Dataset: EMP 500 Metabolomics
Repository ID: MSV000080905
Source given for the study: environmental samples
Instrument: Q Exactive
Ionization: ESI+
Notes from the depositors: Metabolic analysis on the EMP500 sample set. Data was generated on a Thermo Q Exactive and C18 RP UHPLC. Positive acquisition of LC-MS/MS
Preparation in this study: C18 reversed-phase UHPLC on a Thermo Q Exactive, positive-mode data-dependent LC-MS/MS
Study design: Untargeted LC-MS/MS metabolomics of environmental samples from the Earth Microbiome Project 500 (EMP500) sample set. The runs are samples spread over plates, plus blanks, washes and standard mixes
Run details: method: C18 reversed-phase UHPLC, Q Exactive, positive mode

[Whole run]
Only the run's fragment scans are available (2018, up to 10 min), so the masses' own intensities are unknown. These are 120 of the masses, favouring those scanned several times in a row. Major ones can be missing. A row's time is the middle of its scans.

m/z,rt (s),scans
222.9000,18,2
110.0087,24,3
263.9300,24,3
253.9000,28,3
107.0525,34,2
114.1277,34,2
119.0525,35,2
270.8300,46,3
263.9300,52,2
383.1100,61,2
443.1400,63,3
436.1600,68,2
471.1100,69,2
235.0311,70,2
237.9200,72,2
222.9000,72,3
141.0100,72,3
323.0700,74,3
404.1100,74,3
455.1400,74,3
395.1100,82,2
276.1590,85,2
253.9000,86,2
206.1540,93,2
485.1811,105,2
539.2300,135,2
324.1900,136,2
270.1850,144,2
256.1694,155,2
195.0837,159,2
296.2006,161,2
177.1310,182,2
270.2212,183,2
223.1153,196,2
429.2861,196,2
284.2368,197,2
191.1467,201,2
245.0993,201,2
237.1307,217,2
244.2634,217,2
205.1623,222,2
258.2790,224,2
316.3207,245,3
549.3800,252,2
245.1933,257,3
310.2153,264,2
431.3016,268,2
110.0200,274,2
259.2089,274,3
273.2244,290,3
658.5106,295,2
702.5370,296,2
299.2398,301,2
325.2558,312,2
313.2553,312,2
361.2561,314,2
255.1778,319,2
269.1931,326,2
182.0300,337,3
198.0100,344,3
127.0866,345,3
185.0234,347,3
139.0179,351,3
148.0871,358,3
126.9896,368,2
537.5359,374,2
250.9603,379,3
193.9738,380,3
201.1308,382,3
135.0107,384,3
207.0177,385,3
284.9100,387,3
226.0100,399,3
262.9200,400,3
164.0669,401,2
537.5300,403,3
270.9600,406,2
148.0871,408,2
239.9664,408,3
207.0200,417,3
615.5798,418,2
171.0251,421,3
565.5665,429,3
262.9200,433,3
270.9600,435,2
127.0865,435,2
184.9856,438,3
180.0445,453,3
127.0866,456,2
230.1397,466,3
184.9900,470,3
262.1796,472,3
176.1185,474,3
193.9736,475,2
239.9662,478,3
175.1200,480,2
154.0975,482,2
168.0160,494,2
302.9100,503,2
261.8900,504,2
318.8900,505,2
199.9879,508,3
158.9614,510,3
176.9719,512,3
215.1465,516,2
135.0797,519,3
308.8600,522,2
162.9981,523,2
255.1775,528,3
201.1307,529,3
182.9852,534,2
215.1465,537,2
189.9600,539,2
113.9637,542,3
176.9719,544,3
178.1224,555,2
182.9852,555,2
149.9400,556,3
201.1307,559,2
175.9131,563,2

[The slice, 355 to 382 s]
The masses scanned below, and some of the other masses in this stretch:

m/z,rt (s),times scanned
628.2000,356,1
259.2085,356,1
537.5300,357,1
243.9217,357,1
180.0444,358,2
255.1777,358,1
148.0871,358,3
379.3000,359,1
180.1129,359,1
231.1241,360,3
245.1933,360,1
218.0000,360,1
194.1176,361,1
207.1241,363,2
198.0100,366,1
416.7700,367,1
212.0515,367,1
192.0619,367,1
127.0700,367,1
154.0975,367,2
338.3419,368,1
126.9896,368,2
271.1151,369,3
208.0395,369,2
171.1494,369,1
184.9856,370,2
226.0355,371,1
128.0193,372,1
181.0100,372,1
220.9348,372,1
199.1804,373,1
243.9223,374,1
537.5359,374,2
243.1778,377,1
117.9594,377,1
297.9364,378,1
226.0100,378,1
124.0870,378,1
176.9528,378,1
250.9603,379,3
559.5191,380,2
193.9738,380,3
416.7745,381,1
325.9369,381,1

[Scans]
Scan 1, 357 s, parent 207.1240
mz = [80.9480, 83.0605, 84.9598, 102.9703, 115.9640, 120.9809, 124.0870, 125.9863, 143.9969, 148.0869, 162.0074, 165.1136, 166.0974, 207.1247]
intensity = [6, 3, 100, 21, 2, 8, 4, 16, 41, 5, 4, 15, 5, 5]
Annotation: The ion is C10H15N4O+. A better scan would help confirm this. Some main peaks are unassigned, so the spectrum may be mixed.

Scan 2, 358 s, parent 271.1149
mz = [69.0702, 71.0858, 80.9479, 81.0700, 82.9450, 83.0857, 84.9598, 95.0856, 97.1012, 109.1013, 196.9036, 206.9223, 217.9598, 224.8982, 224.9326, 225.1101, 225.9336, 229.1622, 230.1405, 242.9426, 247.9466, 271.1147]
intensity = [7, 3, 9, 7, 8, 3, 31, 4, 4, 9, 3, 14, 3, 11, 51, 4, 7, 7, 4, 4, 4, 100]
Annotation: Likely inorganic or metal-containing ion.

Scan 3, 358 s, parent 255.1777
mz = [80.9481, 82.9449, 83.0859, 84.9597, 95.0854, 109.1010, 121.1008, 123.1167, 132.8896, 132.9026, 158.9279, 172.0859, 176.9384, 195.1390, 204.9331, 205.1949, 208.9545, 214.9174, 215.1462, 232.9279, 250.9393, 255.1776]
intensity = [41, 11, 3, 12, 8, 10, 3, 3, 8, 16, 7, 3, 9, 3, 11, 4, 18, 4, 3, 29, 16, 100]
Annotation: By mass alone: 123.1167 C9H15+, 121.1008 C9H13+, 109.1010 C8H13+, 95.0854 C7H11+, 83.0859 C6H11+. Formula: undetermined. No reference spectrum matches.

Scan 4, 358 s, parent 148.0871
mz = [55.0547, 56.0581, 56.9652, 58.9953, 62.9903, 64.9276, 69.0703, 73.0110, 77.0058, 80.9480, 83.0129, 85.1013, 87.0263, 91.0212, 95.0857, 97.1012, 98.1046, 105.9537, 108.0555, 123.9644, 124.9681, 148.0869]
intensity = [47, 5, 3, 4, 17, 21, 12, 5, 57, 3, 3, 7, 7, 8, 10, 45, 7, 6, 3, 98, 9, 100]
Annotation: Tentative composition C8H10N3+. A better scan would help confirm this.

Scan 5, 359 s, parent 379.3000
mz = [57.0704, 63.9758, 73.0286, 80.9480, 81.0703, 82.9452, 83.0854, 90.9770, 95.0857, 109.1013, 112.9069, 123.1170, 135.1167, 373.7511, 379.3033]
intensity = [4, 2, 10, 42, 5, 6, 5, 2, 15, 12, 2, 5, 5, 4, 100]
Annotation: By mass alone: 135.1167 C10H15+, 123.1170 C9H15+, 109.1013 C8H13+, 95.0857 C7H11+, 83.0854 C6H11+, 81.0703 C6H9+, 73.0286 C3H5O2+, 57.0704 C4H9+. Formula: undetermined. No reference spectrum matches.

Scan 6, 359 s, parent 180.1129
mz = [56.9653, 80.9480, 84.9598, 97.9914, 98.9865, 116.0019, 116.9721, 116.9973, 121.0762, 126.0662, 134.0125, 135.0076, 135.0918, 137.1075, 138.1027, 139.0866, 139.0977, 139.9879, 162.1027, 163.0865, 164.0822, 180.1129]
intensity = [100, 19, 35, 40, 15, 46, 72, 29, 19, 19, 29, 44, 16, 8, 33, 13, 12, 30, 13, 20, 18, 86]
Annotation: Tentative composition C9H14N3O+. A better scan would help confirm this. Some main peaks are unassigned, so the spectrum may be mixed.

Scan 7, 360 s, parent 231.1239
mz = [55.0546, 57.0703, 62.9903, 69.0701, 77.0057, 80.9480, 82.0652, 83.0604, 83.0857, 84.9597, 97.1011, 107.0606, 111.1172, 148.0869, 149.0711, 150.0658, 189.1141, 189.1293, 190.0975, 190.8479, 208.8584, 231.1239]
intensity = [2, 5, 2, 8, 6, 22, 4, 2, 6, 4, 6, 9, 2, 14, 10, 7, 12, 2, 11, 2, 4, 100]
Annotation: Tentative composition C12H15N4O+.
Peaks: 231.1239 C12H15N4O+ precursor | 190.0975 C10H12N3O+ (loss of C2H3N) | 189.1141 C10H13N4+ (loss of C2H2O) | 150.0658 C7H8N3O+ (loss of C5H7N) | 149.0711 C8H9N2O+ (loss of C4H6N2) | 148.0869 C8H10N3+ (loss of C4H5NO) | 107.0606 C6H7N2+ | 83.0857 C6H11+ | 83.0604 C4H7N2+ | 82.0652 C5H8N+ | 69.0701 C5H9+ | 57.0703 C4H9+ | 55.0546 C4H7+

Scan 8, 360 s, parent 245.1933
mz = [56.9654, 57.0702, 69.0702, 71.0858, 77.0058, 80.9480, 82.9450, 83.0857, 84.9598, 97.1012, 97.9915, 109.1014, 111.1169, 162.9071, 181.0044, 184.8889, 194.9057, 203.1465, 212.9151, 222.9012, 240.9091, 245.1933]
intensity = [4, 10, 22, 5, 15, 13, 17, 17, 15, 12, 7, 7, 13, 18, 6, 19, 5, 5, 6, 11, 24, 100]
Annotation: Tentative composition C14H29OS+. A better scan would help confirm this.

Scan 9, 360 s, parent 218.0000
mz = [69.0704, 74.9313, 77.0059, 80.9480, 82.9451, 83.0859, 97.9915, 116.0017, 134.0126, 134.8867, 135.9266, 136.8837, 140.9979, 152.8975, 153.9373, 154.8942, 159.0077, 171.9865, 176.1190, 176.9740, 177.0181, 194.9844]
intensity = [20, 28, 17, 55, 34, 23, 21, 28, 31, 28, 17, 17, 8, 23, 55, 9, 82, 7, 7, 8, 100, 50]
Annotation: Likely inorganic or metal-containing ion.

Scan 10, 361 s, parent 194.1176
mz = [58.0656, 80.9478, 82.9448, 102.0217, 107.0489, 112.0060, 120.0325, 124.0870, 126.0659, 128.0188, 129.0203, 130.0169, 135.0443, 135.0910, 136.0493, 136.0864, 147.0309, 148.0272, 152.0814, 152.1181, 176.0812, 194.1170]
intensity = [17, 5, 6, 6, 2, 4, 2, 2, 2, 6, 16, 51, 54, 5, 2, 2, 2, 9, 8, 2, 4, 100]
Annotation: Tentative composition C11H16NO2+.

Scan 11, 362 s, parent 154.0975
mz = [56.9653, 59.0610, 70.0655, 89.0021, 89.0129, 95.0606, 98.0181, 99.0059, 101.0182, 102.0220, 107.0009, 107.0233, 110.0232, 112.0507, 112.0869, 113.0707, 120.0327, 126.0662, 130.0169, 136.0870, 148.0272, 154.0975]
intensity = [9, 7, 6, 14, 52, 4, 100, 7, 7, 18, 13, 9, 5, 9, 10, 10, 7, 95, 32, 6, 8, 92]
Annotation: Ion C7H12N3O+, likely [M+H]+ of C7H11N3O; structure open.

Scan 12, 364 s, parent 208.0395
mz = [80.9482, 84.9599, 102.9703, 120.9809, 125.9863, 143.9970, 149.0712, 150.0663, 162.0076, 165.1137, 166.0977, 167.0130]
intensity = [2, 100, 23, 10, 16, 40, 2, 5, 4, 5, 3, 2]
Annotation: Likely calcium adduct ion: CaC7H10N3O2+.

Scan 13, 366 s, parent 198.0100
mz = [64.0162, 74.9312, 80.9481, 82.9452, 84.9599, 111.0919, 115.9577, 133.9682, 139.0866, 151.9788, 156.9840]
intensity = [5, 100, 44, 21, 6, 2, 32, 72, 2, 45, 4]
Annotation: Likely inorganic or metal-containing ion.

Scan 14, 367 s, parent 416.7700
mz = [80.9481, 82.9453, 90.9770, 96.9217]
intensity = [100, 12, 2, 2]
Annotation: Likely inorganic or metal-containing ion.

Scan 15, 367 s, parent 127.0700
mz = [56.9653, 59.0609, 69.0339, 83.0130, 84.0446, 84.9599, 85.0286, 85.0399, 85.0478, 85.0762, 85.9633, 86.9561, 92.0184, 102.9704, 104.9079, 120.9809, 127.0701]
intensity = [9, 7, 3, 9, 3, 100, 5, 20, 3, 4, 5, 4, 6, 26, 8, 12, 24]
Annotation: Formula: undetermined. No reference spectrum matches.

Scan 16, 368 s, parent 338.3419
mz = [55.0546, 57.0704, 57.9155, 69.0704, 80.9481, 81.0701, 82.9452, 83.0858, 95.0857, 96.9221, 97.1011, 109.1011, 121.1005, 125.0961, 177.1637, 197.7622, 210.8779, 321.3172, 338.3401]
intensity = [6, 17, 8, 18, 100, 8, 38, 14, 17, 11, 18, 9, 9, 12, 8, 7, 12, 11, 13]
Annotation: The ion is C22H44NO+. Some main peaks are unassigned, so the spectrum may be mixed.

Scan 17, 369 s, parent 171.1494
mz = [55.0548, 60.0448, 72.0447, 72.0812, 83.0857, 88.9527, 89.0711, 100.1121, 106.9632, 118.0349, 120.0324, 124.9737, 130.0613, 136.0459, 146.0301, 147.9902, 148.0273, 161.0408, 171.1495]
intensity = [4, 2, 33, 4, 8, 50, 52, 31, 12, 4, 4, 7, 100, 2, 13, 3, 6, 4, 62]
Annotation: Ion C9H19N2O+, likely [M+H]+ of C9H18N2O; structure open.

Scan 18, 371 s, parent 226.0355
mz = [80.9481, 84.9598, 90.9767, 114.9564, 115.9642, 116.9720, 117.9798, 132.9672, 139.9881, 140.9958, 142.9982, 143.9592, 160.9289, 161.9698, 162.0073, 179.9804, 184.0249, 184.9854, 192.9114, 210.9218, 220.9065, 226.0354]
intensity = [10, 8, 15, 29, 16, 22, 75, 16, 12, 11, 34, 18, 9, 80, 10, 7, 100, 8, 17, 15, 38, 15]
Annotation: Likely inorganic or metal-containing ion. A better scan would help confirm this.

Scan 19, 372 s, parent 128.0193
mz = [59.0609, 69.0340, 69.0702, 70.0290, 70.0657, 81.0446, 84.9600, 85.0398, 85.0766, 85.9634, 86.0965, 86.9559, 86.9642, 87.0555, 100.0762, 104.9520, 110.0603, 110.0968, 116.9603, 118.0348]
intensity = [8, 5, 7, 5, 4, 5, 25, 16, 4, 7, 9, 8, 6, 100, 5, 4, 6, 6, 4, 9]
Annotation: Formula: undetermined. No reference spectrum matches.

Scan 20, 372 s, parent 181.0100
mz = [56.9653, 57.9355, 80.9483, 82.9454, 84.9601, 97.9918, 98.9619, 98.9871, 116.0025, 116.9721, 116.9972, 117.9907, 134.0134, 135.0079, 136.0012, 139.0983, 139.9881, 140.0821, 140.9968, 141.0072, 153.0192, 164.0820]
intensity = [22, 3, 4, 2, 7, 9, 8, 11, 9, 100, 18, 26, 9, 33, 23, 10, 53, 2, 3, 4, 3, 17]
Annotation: Likely inorganic or metal-containing ion. A better scan would help confirm this.

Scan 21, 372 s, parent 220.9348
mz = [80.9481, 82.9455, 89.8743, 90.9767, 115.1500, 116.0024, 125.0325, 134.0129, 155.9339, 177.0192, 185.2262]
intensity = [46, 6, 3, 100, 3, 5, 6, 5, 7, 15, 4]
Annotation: Likely inorganic or metal-containing ion.

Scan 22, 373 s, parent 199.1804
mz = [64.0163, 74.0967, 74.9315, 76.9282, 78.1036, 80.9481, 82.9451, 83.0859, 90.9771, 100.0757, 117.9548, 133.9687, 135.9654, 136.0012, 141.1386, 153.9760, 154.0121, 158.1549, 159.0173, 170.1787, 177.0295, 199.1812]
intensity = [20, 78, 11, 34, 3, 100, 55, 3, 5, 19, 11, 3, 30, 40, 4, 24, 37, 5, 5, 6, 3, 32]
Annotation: Tentative composition C11H23N2O+. Some main peaks are unassigned, so the spectrum may be mixed.

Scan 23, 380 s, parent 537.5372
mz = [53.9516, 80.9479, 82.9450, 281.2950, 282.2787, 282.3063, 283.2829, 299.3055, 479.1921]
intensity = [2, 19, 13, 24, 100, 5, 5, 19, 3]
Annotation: Tentatively N-[2-(hexadecanoylamino)ethyl]hexadecanamide, CCCCCCCCCCCCCCCC(=O)NCCNC(=O)CCCCCCCCCCCCCCC or a related isomer (C34H68N2O2, [M+H]+). Class: Fatty Acyls.
Peaks: 299.3055 C18H39N2O+ | 282.2787 C18H36NO+ | 281.2950 C18H37N2+

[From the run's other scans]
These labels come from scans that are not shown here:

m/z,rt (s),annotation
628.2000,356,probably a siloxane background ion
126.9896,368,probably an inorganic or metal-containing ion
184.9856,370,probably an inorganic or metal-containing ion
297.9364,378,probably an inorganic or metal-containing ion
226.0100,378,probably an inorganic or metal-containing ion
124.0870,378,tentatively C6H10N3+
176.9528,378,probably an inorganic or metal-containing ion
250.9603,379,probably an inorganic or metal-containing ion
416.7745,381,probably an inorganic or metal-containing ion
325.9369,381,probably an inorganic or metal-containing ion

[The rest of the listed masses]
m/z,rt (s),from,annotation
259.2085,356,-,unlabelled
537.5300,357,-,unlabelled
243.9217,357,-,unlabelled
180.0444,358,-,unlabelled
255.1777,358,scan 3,unlabelled
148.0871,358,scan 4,tentatively C8H10N3+
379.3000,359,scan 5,unlabelled
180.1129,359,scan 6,tentatively C9H14N3O+ (the spectrum may be mixed)
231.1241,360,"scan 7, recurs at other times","tentatively C12H15N4O+ (perhaps background, or a peak's tail)"
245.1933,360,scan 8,tentatively C14H29OS+
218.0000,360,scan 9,probably an inorganic or metal-containing ion
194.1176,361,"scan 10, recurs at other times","tentatively C11H16NO2+ (perhaps background, or a peak's tail)"
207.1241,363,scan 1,probably C10H15N4O+ (the spectrum may be mixed)
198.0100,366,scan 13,probably an inorganic or metal-containing ion
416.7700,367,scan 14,probably an inorganic or metal-containing ion
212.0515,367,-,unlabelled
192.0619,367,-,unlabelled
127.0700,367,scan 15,unlabelled
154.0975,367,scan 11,probably C7H11N3O [M+H]+
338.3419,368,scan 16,probably C22H44NO+ (the spectrum may be mixed)
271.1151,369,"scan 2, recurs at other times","probably an inorganic or metal-containing ion (perhaps background, or a peak's tail)"
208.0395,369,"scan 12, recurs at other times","probably a calcium adduct ion (perhaps background, or a peak's tail)"
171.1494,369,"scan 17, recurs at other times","probably C9H18N2O [M+H]+ (perhaps background, or a peak's tail)"
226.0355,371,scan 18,probably an inorganic or metal-containing ion
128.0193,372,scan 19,unlabelled
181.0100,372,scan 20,probably an inorganic or metal-containing ion
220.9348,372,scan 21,probably an inorganic or metal-containing ion
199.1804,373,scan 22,tentatively C11H23N2O+ (the spectrum may be mixed)
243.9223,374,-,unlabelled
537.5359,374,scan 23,"tentatively N-[2-(hexadecanoylamino)ethyl]hexadecanamide or an isomer, C34H68N2O2 [M+H]+, usually a lab contaminant"
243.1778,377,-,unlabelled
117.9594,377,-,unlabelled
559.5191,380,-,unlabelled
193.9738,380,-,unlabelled